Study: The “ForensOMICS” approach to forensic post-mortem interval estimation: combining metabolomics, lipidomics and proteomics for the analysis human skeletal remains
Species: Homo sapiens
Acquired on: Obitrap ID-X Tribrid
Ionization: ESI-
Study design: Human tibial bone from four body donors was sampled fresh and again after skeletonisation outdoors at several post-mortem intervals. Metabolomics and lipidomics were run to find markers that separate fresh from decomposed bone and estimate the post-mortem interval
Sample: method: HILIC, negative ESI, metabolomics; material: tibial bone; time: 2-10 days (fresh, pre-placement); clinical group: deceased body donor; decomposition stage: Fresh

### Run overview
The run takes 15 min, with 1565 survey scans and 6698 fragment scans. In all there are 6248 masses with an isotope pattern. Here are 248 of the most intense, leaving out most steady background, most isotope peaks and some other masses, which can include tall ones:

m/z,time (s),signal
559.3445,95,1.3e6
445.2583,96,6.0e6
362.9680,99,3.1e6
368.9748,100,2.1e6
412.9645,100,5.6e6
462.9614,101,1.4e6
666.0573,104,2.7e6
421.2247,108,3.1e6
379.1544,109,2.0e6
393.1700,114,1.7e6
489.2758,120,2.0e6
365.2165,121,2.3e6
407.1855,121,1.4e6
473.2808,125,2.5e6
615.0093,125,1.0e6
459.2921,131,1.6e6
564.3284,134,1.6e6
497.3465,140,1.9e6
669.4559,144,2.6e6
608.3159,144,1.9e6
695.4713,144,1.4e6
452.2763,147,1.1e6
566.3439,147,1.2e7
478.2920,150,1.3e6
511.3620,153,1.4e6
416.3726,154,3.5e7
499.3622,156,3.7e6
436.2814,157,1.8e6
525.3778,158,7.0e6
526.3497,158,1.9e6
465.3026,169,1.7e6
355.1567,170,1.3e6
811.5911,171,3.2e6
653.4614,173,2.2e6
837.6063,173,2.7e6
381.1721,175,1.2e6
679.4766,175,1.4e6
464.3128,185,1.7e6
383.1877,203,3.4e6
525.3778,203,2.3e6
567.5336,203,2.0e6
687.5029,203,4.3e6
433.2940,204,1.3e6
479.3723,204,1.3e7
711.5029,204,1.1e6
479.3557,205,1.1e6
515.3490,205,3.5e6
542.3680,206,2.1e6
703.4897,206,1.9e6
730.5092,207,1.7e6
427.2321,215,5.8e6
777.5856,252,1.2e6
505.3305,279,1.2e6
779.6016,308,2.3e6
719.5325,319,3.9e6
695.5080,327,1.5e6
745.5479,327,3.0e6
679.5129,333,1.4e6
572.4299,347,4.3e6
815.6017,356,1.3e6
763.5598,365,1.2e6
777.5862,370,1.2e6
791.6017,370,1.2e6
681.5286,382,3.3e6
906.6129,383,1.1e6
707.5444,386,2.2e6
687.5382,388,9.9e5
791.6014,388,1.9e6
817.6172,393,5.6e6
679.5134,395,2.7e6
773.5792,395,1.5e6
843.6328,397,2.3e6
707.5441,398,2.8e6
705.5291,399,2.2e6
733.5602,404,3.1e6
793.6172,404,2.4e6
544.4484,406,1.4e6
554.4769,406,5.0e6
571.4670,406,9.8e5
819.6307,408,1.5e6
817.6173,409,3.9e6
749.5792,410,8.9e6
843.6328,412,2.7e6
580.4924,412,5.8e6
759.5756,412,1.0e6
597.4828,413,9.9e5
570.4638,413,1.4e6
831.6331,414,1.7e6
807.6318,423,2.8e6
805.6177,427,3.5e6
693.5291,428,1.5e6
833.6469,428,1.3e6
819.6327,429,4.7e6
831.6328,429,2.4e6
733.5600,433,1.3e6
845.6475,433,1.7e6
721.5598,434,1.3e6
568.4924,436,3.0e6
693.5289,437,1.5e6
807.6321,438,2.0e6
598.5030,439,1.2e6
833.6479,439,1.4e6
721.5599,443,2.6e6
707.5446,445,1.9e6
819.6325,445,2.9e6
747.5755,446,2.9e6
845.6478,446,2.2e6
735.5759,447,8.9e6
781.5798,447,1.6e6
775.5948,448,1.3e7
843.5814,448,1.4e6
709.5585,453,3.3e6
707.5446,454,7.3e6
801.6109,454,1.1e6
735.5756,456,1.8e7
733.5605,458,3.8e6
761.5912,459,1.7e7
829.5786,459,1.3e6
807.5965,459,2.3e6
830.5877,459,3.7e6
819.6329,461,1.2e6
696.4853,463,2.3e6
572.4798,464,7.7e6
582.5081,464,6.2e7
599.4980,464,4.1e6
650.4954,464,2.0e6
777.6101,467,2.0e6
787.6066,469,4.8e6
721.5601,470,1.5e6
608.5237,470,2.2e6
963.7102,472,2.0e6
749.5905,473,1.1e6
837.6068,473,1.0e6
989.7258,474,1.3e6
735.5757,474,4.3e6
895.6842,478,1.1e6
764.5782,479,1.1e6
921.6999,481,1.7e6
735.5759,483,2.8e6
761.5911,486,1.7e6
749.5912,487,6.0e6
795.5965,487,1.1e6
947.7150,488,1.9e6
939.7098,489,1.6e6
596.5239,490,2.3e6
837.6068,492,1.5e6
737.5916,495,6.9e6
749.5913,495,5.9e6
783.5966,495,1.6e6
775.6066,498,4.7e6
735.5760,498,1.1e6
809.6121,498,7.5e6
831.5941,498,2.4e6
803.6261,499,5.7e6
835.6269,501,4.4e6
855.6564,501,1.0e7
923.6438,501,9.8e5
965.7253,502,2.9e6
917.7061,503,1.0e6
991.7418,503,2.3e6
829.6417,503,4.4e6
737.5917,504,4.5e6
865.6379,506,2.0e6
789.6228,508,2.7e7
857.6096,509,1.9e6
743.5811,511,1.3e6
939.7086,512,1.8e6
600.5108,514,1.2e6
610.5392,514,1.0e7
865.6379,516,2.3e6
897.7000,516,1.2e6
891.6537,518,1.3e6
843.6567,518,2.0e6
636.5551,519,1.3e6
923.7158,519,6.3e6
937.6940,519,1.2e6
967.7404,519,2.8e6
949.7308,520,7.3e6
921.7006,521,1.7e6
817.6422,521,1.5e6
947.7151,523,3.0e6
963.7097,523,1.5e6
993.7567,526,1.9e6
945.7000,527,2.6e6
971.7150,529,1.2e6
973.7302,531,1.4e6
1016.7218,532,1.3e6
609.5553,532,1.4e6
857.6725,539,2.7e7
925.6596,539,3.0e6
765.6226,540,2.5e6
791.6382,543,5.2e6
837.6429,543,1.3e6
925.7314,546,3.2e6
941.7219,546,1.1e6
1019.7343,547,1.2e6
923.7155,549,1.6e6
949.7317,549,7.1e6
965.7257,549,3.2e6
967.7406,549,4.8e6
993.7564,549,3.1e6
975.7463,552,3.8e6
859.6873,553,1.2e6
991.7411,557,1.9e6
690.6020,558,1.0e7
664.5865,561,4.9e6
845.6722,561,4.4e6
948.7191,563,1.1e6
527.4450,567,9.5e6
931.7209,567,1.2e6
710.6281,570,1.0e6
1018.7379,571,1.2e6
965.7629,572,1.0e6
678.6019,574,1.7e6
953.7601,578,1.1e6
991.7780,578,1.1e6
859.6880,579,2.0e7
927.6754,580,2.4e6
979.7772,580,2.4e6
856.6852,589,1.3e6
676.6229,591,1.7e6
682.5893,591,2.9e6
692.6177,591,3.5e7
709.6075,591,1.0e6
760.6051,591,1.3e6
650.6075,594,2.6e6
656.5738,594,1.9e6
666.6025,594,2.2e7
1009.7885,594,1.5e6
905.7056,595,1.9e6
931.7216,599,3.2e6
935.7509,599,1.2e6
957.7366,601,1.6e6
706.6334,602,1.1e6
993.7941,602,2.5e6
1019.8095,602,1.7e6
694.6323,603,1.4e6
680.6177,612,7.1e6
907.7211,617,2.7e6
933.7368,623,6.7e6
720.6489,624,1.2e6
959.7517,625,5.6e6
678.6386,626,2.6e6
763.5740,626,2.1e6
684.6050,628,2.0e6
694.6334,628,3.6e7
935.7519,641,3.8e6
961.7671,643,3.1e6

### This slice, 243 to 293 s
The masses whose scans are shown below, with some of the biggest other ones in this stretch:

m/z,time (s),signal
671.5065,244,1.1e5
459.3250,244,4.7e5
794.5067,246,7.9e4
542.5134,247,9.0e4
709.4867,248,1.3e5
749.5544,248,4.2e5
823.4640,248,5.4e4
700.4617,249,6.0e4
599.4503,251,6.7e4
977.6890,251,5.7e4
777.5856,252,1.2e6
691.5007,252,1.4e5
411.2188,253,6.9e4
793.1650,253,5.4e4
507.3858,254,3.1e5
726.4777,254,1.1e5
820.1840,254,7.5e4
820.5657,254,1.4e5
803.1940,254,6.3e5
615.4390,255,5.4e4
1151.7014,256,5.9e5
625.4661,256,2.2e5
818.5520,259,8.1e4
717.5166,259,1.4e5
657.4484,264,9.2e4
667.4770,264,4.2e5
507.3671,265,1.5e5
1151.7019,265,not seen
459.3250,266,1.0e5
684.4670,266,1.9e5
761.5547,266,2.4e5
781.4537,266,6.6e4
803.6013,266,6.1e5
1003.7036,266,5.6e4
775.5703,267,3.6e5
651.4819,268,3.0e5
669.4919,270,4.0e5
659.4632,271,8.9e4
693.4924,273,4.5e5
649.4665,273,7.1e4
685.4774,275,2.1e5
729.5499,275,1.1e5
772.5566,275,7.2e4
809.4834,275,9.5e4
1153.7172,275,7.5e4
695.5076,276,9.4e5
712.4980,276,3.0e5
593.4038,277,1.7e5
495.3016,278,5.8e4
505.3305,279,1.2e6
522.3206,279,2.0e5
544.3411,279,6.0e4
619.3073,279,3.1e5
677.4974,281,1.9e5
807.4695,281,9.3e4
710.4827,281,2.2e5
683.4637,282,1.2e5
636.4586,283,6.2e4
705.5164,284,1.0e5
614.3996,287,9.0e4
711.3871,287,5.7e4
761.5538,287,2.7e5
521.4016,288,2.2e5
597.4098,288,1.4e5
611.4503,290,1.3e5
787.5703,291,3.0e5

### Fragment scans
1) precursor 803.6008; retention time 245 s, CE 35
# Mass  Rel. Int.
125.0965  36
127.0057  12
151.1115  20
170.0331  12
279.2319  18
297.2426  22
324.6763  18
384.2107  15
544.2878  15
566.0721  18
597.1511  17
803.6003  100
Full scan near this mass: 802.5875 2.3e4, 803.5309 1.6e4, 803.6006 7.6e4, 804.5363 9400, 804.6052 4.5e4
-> Best ion formula, uncertain: C48H83O9-. This ion alone may not settle the call.

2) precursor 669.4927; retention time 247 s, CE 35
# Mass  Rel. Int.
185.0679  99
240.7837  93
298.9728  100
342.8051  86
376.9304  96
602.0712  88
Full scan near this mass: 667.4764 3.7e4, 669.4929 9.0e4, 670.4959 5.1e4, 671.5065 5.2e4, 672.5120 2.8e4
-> Best ion formula, uncertain: C38H69O9-. This scan alone may not settle the call. Some main peaks are unassigned, so the spectrum may be mixed.

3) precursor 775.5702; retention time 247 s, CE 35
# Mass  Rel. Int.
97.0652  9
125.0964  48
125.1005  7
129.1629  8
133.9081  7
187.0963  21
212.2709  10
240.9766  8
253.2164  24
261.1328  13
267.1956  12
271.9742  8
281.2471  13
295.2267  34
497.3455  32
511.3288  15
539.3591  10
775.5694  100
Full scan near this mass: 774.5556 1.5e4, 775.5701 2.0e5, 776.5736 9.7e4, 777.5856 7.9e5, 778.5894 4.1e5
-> Best ion formula, uncertain: C46H79O9-.
Fragment ions:
m/z 775.5694 precursor
m/z 497.3455 C28H49O7-
m/z 295.2267 C18H31O3-
m/z 281.2471 C18H33O2-
m/z 267.1956 C16H27O3-
m/z 261.1328 C12H21O6-
m/z 253.2164 C16H29O2-
m/z 187.0963 C9H15O4-
m/z 125.0964 C8H13O-
m/z 97.0652 C6H9O-

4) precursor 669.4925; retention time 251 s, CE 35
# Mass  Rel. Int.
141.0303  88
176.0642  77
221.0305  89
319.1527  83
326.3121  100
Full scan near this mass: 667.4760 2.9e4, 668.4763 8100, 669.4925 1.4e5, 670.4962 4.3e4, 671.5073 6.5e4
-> Best ion formula, uncertain: C38H69O9-. This scan alone may not settle the call.

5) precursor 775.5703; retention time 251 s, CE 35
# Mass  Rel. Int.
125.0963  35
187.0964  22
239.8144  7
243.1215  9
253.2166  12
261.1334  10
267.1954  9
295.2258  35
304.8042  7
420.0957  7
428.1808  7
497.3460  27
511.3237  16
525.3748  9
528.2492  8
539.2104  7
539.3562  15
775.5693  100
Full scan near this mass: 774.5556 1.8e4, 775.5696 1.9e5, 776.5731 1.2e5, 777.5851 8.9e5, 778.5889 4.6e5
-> Best ion formula, uncertain: C46H79O9-.
Fragment ions:
m/z 775.5693 precursor
m/z 539.3562 C30H51O8-
m/z 511.3237 C28H47O8-
m/z 497.3460 C28H49O7-
m/z 295.2258 C18H31O3-
m/z 267.1954 C16H27O3-
m/z 261.1334 C12H21O6-
m/z 253.2166 C16H29O2-
m/z 243.1215 C12H19O5-
m/z 187.0964 C9H15O4-
m/z 125.0963 C8H13O-

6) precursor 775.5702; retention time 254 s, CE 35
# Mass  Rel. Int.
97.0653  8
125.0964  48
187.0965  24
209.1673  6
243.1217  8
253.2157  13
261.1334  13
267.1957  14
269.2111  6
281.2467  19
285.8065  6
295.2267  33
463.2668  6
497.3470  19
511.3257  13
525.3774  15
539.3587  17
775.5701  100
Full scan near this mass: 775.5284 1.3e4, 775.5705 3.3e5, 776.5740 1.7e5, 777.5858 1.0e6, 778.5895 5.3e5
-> Best ion formula, uncertain: C46H79O9-.
Fragment ions:
m/z 775.5701 precursor
m/z 525.3774 C30H53O7-
m/z 511.3257 C28H47O8-
m/z 497.3470 C28H49O7-
m/z 463.2668 C26H39O7-
m/z 295.2267 C18H31O3-
m/z 281.2467 C18H33O2-
m/z 269.2111 C16H29O3-
m/z 267.1957 C16H27O3-
m/z 261.1334 C12H21O6-
m/z 253.2157 C16H29O2-
m/z 243.1217 C12H19O5-
m/z 187.0965 C9H15O4-
m/z 125.0964 C8H13O-
m/z 97.0653 C6H9O-

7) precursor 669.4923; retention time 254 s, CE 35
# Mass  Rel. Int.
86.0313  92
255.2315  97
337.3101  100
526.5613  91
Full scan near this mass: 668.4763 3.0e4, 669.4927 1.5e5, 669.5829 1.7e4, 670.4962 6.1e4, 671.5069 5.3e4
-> Best ion formula, uncertain: C38H69O9-.
Fragment ions:
m/z 337.3101 C22H41O2-
m/z 255.2315 C16H31O2-

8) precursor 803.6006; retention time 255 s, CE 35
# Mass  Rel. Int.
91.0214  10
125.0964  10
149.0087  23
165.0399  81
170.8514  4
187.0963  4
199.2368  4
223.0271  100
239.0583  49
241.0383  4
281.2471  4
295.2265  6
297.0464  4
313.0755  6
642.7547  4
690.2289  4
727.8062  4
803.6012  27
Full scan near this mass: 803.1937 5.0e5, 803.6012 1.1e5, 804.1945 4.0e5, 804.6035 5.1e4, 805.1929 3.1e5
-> Ion formula C48H83O9-; adduct and structure open. This scan alone may not settle the call. The spectrum may be mixed.

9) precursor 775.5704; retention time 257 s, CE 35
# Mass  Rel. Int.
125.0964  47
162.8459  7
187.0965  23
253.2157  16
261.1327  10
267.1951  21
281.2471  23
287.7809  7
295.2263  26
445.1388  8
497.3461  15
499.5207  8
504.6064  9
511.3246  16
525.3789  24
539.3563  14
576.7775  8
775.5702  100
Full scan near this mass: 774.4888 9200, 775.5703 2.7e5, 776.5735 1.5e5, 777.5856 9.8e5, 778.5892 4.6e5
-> Best ion formula, uncertain: C46H79O9-.
Fragment ions:
m/z 775.5702 precursor
m/z 539.3563 C30H51O8-
m/z 511.3246 C28H47O8-
m/z 499.5207 C36H67-
m/z 497.3461 C28H49O7-
m/z 295.2263 C18H31O3-
m/z 281.2471 C18H33O2-
m/z 267.1951 C16H27O3-
m/z 261.1327 C12H21O6-
m/z 253.2157 C16H29O2-
m/z 187.0965 C9H15O4-
m/z 125.0964 C8H13O-

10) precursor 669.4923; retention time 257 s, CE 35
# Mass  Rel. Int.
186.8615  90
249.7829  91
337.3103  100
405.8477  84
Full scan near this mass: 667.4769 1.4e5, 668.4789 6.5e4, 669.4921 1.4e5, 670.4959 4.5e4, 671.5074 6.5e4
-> Best ion formula, uncertain: C38H69O9-. Some main peaks are unassigned, so the spectrum may be mixed.

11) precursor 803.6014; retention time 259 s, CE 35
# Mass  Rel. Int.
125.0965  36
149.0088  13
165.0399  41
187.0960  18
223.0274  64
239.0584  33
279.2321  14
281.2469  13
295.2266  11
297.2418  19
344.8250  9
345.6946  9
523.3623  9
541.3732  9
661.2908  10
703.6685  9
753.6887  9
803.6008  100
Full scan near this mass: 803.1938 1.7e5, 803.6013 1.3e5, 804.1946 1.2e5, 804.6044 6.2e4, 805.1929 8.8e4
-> Ion formula C48H83O9-; adduct and structure open. This scan alone may not settle the call. The spectrum may be mixed.
Fragment ions:
m/z 803.6008 precursor
m/z 541.3732 C30H53O8-
m/z 523.3623 C30H51O7-
m/z 297.2418 C18H33O3-
m/z 295.2266 C18H31O3-
m/z 281.2469 C18H33O2-
m/z 279.2321 C18H31O2-
m/z 187.0960 C9H15O4-
m/z 165.0399 C5H9O6-
m/z 149.0088 C4H5O6-
m/z 125.0965 C8H13O-

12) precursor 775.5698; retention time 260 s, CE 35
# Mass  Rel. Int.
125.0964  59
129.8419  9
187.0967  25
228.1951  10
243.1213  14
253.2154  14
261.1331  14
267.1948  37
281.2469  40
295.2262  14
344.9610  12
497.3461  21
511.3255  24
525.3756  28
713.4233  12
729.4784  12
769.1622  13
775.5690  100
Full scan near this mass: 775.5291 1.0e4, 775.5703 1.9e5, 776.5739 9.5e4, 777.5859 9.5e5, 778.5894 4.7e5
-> Best ion formula, uncertain: C46H79O9-.
Fragment ions:
m/z 775.5690 precursor
m/z 525.3756 C30H53O7-
m/z 511.3255 C28H47O8-
m/z 497.3461 C28H49O7-
m/z 295.2262 C18H31O3-
m/z 281.2469 C18H33O2-
m/z 267.1948 C16H27O3-
m/z 261.1331 C12H21O6-
m/z 253.2154 C16H29O2-
m/z 187.0967 C9H15O4-
m/z 125.0964 C8H13O-

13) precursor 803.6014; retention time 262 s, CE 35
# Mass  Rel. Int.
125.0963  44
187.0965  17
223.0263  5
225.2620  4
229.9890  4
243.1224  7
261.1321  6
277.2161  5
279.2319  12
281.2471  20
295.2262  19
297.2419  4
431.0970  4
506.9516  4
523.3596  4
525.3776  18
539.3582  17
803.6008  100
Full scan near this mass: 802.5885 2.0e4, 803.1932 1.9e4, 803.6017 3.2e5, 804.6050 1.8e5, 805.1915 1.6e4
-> Best ion formula, uncertain: C48H83O9-.
Fragment ions:
m/z 803.6008 precursor
m/z 525.3776 C30H53O7-
m/z 523.3596 C30H51O7-
m/z 297.2419 C18H33O3-
m/z 295.2262 C18H31O3-
m/z 281.2471 C18H33O2-
m/z 279.2319 C18H31O2-
m/z 277.2161 C18H29O2-
m/z 261.1321 C12H21O6-
m/z 243.1224 C12H19O5-
m/z 187.0965 C9H15O4-
m/z 125.0963 C8H13O-

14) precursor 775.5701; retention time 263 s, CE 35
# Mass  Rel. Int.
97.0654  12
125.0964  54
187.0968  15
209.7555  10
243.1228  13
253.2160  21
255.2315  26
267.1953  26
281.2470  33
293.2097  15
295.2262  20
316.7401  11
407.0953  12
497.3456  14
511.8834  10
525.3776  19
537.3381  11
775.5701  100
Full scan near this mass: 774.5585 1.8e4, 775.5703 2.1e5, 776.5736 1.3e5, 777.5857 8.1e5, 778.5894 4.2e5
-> Best ion formula, uncertain: C46H79O9-. This ion alone may not settle the call.
Fragment ions:
m/z 775.5701 precursor
m/z 525.3776 C30H53O7-
m/z 497.3456 C28H49O7-
m/z 295.2262 C18H31O3-
m/z 293.2097 C18H29O3-
m/z 281.2470 C18H33O2-
m/z 267.1953 C16H27O3-
m/z 255.2315 C16H31O2-
m/z 253.2160 C16H29O2-
m/z 243.1228 C12H19O5-
m/z 187.0968 C9H15O4-
m/z 125.0964 C8H13O-
m/z 97.0654 C6H9O-

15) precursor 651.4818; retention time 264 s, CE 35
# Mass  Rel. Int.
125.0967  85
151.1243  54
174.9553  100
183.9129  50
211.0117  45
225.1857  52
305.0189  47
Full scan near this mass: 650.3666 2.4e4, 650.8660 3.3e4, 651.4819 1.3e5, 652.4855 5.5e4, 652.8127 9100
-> Best ion formula, uncertain: C38H67O8-. Some main peaks are unassigned, so the spectrum may be mixed.

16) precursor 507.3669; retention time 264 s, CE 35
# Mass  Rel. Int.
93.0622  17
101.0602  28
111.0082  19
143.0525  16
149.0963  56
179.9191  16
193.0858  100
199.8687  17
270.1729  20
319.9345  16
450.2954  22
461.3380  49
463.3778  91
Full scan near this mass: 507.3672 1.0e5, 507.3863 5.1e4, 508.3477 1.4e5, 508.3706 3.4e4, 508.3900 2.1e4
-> Ion formula C30H51O6-; adduct and structure open. This scan alone may not settle the call.
Fragment ions:
m/z 463.3778 C29H51O4- (CO2 lost)
m/z 450.2954 C26H42O6-•
m/z 193.0858 C11H13O3-
m/z 149.0963 C10H13O-
m/z 111.0082 C5H3O3-
m/z 101.0602 C5H9O2-

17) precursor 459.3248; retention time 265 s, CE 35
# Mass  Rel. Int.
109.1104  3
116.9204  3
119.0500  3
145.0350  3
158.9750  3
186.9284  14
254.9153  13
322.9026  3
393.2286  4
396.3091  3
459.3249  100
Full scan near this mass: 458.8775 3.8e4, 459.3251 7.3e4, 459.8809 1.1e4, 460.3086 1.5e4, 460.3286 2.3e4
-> Best ion formula, uncertain: C32H43O2-. This ion alone may not settle the call.

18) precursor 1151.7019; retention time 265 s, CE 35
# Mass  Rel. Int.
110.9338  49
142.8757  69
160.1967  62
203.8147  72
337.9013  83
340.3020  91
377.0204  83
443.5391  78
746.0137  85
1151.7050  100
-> Best ion formula, uncertain: C57H103N2O21-. This scan alone may not settle the call. Some main peaks are unassigned, so the spectrum may be mixed.

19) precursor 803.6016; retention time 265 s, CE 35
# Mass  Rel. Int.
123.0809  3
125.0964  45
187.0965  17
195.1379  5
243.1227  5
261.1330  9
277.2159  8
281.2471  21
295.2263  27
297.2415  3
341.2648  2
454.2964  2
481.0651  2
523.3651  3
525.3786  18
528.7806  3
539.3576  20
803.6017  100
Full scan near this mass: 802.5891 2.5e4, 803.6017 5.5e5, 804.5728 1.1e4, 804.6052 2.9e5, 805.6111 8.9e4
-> Best ion formula, uncertain: C48H83O9-.
Fragment ions:
m/z 803.6017 precursor
m/z 539.3576 C30H51O8-
m/z 297.2415 C18H33O3-
m/z 295.2263 C18H31O3-
m/z 281.2471 C18H33O2-
m/z 277.2159 C18H29O2-
m/z 261.1330 C12H21O6-
m/z 243.1227 C12H19O5-
m/z 195.1379 C12H19O2-
m/z 187.0965 C9H15O4-
m/z 125.0964 C8H13O-
m/z 123.0809 C8H11O-

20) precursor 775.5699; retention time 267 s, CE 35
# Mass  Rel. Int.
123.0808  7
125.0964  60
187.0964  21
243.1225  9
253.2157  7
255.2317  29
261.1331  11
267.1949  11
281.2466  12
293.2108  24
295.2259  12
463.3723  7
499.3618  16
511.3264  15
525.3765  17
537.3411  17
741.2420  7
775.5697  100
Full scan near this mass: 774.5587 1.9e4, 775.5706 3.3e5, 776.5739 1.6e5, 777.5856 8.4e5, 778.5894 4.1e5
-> C46H79O9-; most likely C46H80O9 as [M-H]-. No structure assigned.
Fragment ions:
m/z 775.5697 precursor
m/z 537.3411 C30H49O8-
m/z 525.3765 C30H53O7-
m/z 511.3264 C28H47O8-
m/z 499.3618 C28H51O7-
m/z 295.2259 C18H31O3-
m/z 293.2108 C18H29O3-
m/z 281.2466 C18H33O2-
m/z 267.1949 C16H27O3-
m/z 261.1331 C12H21O6-
m/z 255.2317 C16H31O2-
m/z 253.2157 C16H29O2-
m/z 243.1225 C12H19O5-
m/z 187.0964 C9H15O4-
m/z 125.0964 C8H13O-
m/z 123.0808 C8H11O-

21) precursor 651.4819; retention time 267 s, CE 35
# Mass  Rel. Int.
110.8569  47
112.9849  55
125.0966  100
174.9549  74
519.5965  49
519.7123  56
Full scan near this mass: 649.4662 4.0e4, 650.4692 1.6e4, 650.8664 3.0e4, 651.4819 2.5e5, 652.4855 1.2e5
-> Best ion formula, uncertain: C38H67O8-. Some main peaks are unassigned, so the spectrum may be mixed.

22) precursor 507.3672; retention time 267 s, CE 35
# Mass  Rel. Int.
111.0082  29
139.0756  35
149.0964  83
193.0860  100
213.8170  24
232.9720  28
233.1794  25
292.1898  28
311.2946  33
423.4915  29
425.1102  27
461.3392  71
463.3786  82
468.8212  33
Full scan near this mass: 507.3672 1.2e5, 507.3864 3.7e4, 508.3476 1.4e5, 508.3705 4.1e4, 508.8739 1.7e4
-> Ion formula C30H51O6-; adduct and structure open.

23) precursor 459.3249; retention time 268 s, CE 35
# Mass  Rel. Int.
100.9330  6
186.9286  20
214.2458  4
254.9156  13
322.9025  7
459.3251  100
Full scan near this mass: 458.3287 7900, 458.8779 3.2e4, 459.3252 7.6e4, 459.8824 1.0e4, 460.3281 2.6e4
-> Best ion formula, uncertain: C32H43O2-. This ion alone may not settle the call.

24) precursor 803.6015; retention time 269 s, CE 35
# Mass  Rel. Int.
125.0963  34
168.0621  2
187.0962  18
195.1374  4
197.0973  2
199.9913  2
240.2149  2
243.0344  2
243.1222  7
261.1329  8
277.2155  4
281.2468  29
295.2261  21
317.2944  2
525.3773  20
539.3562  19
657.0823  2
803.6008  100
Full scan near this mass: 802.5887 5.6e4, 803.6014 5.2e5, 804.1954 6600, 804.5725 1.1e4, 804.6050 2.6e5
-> Best ion formula, uncertain: C48H83O9-.
Fragment ions:
m/z 803.6008 precursor
m/z 539.3562 C30H51O8-
m/z 525.3773 C30H53O7-
m/z 295.2261 C18H31O3-
m/z 281.2468 C18H33O2-
m/z 277.2155 C18H29O2-
m/z 261.1329 C12H21O6-
m/z 243.1222 C12H19O5-
m/z 195.1374 C12H19O2-
m/z 187.0962 C9H15O4-
m/z 125.0963 C8H13O-

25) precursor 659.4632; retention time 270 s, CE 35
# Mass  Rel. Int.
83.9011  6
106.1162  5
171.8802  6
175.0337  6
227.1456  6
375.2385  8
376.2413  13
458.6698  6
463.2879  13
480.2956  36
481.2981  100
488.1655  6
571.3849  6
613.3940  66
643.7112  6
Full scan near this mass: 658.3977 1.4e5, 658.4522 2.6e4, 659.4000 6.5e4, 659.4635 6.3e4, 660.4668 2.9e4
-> Best ion formula, uncertain: C36H68O8P-. This ion alone may not settle the call. Some main peaks are unassigned, so the spectrum may be mixed. The spectrum may be mixed.

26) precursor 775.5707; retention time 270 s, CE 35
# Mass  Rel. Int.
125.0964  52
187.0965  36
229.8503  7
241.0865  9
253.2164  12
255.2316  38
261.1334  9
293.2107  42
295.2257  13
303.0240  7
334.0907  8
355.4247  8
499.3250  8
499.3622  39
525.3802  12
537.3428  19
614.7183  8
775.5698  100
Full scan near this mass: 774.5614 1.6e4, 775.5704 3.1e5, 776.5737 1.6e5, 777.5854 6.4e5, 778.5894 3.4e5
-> C46H79O9-; most likely C46H80O9 as [M-H]-. No structure assigned.
Fragment ions:
m/z 775.5698 precursor
m/z 499.3622 C28H51O7-
m/z 499.3250 C27H47O8-
m/z 295.2257 C18H31O3-
m/z 293.2107 C18H29O3-
m/z 261.1334 C12H21O6-
m/z 255.2316 C16H31O2-
m/z 253.2164 C16H29O2-
m/z 241.0865 C15H13O3-
m/z 187.0965 C9H15O4-
m/z 125.0964 C8H13O-

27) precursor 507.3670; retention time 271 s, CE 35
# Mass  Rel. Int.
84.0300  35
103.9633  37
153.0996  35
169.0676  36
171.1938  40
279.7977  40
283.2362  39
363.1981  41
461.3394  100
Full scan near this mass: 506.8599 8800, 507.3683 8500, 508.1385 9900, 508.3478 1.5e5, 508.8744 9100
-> Ion formula C30H51O6-; adduct and structure open. This scan alone may not settle the call. Some main peaks are unassigned, so the spectrum may be mixed. The spectrum may be mixed.

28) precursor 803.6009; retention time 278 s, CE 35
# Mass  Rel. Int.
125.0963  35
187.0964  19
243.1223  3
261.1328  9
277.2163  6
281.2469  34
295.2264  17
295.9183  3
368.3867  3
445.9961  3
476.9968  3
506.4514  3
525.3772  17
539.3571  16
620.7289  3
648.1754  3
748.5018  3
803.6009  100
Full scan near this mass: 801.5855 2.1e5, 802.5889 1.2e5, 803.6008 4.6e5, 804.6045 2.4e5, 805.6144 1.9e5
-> Best ion formula, uncertain: C48H83O9-.
Fragment ions:
m/z 803.6009 precursor
m/z 539.3571 C30H51O8-
m/z 525.3772 C30H53O7-
m/z 295.2264 C18H31O3-
m/z 281.2469 C18H33O2-
m/z 277.2163 C18H29O2-
m/z 261.1328 C12H21O6-
m/z 243.1223 C12H19O5-
m/z 187.0964 C9H15O4-
m/z 125.0963 C8H13O-

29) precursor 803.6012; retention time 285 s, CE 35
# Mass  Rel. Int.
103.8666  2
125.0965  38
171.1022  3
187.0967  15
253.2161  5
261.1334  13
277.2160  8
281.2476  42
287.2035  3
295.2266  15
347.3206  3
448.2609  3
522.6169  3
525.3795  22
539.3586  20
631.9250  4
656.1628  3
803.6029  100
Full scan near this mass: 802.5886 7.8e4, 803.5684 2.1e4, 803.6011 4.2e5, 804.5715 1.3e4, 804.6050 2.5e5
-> Best ion formula, uncertain: C48H83O9-.
Fragment ions:
m/z 803.6029 precursor
m/z 295.2266 C18H31O3-
m/z 281.2476 C18H33O2-
m/z 277.2160 C18H29O2-
m/z 261.1334 C12H21O6-
m/z 253.2161 C16H29O2-
m/z 187.0967 C9H15O4-
m/z 171.1022 C9H15O3-
m/z 125.0965 C8H13O-

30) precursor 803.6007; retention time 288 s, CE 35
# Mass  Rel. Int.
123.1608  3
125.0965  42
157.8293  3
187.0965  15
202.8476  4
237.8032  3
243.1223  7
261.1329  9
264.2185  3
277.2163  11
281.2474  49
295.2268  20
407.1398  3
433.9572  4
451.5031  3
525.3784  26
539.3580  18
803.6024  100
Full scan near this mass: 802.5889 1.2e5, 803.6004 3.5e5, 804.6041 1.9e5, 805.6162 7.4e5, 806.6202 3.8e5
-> Best ion formula, uncertain: C48H83O9-.
Fragment ions:
m/z 803.6024 precursor
m/z 525.3784 C30H53O7-
m/z 295.2268 C18H31O3-
m/z 281.2474 C18H33O2-
m/z 277.2163 C18H29O2-
m/z 261.1329 C12H21O6-
m/z 243.1223 C12H19O5-
m/z 187.0965 C9H15O4-
m/z 125.0965 C8H13O-

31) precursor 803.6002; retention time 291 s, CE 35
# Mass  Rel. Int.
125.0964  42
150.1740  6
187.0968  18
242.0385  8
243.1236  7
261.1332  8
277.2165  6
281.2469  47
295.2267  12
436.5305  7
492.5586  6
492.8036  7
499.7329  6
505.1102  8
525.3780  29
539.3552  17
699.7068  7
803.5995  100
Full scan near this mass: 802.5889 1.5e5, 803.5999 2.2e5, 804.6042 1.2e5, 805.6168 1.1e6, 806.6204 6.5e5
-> Best ion formula, uncertain: C48H83O9-.
Fragment ions:
m/z 803.5995 precursor
m/z 539.3552 C30H51O8-
m/z 525.3780 C30H53O7-
m/z 295.2267 C18H31O3-
m/z 281.2469 C18H33O2-
m/z 277.2165 C18H29O2-
m/z 261.1332 C12H21O6-
m/z 187.0968 C9H15O4-
m/z 125.0964 C8H13O-

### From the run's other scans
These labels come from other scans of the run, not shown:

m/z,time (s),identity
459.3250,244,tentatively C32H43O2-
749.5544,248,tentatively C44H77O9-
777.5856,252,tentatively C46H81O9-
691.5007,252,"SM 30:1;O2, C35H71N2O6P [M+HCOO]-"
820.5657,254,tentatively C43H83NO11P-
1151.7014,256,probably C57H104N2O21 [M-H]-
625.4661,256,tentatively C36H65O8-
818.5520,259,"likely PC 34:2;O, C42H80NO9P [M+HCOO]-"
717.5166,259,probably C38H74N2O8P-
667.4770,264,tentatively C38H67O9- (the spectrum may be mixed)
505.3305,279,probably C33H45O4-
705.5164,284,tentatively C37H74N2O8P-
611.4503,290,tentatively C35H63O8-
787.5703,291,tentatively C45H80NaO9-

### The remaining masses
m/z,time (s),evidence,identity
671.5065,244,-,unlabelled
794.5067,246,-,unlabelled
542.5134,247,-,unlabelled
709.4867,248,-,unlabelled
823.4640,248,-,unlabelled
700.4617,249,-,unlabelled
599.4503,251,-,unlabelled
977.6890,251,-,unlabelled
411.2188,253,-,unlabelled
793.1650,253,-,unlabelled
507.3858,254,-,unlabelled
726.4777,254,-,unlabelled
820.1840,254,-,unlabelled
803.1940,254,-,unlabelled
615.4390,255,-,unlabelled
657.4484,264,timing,probably [M+Cl]- of the molecule that gives 667.4770 (tentatively C37H66O7)
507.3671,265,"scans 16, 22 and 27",probably C30H51O6-
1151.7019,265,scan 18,"tentatively C57H103N2O21- (the spectrum may be mixed) (not in the survey scan, so doubtful)"
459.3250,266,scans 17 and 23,tentatively C32H43O2-
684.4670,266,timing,probably [M+NO3]- of the molecule that gives 667.4770 (tentatively C37H66O7)
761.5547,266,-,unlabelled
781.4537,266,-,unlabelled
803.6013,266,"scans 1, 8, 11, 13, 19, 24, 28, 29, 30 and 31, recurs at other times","tentatively C48H83O9- (perhaps background, or a peak's tail)"
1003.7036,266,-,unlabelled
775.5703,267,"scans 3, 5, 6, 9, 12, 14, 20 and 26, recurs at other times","probably C46H80O9 [M-H]- (perhaps background, or a peak's tail)"
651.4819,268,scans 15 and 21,tentatively C38H67O8- (the spectrum may be mixed)
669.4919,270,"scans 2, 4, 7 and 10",tentatively C38H69O9- (the spectrum may be mixed)
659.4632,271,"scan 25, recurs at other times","tentatively C36H68O8P- (the spectrum may be mixed) (perhaps background, or a peak's tail)"
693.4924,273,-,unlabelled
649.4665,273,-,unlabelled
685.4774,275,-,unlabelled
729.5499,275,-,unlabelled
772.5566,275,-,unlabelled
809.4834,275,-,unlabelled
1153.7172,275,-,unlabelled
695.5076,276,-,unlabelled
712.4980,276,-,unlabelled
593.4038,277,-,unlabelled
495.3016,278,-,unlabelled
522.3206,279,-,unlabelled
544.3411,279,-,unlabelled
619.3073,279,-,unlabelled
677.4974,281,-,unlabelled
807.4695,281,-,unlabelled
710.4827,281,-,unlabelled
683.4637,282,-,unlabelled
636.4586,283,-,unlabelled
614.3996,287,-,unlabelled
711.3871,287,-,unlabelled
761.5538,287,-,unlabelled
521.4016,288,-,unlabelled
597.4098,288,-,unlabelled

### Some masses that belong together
- At 264 s, 3 masses probably come from one molecule, C37H66O7: 667.4770 [M+HCOO]-, 657.4484 [M+Cl]- and 684.4670 [M+NO3]-.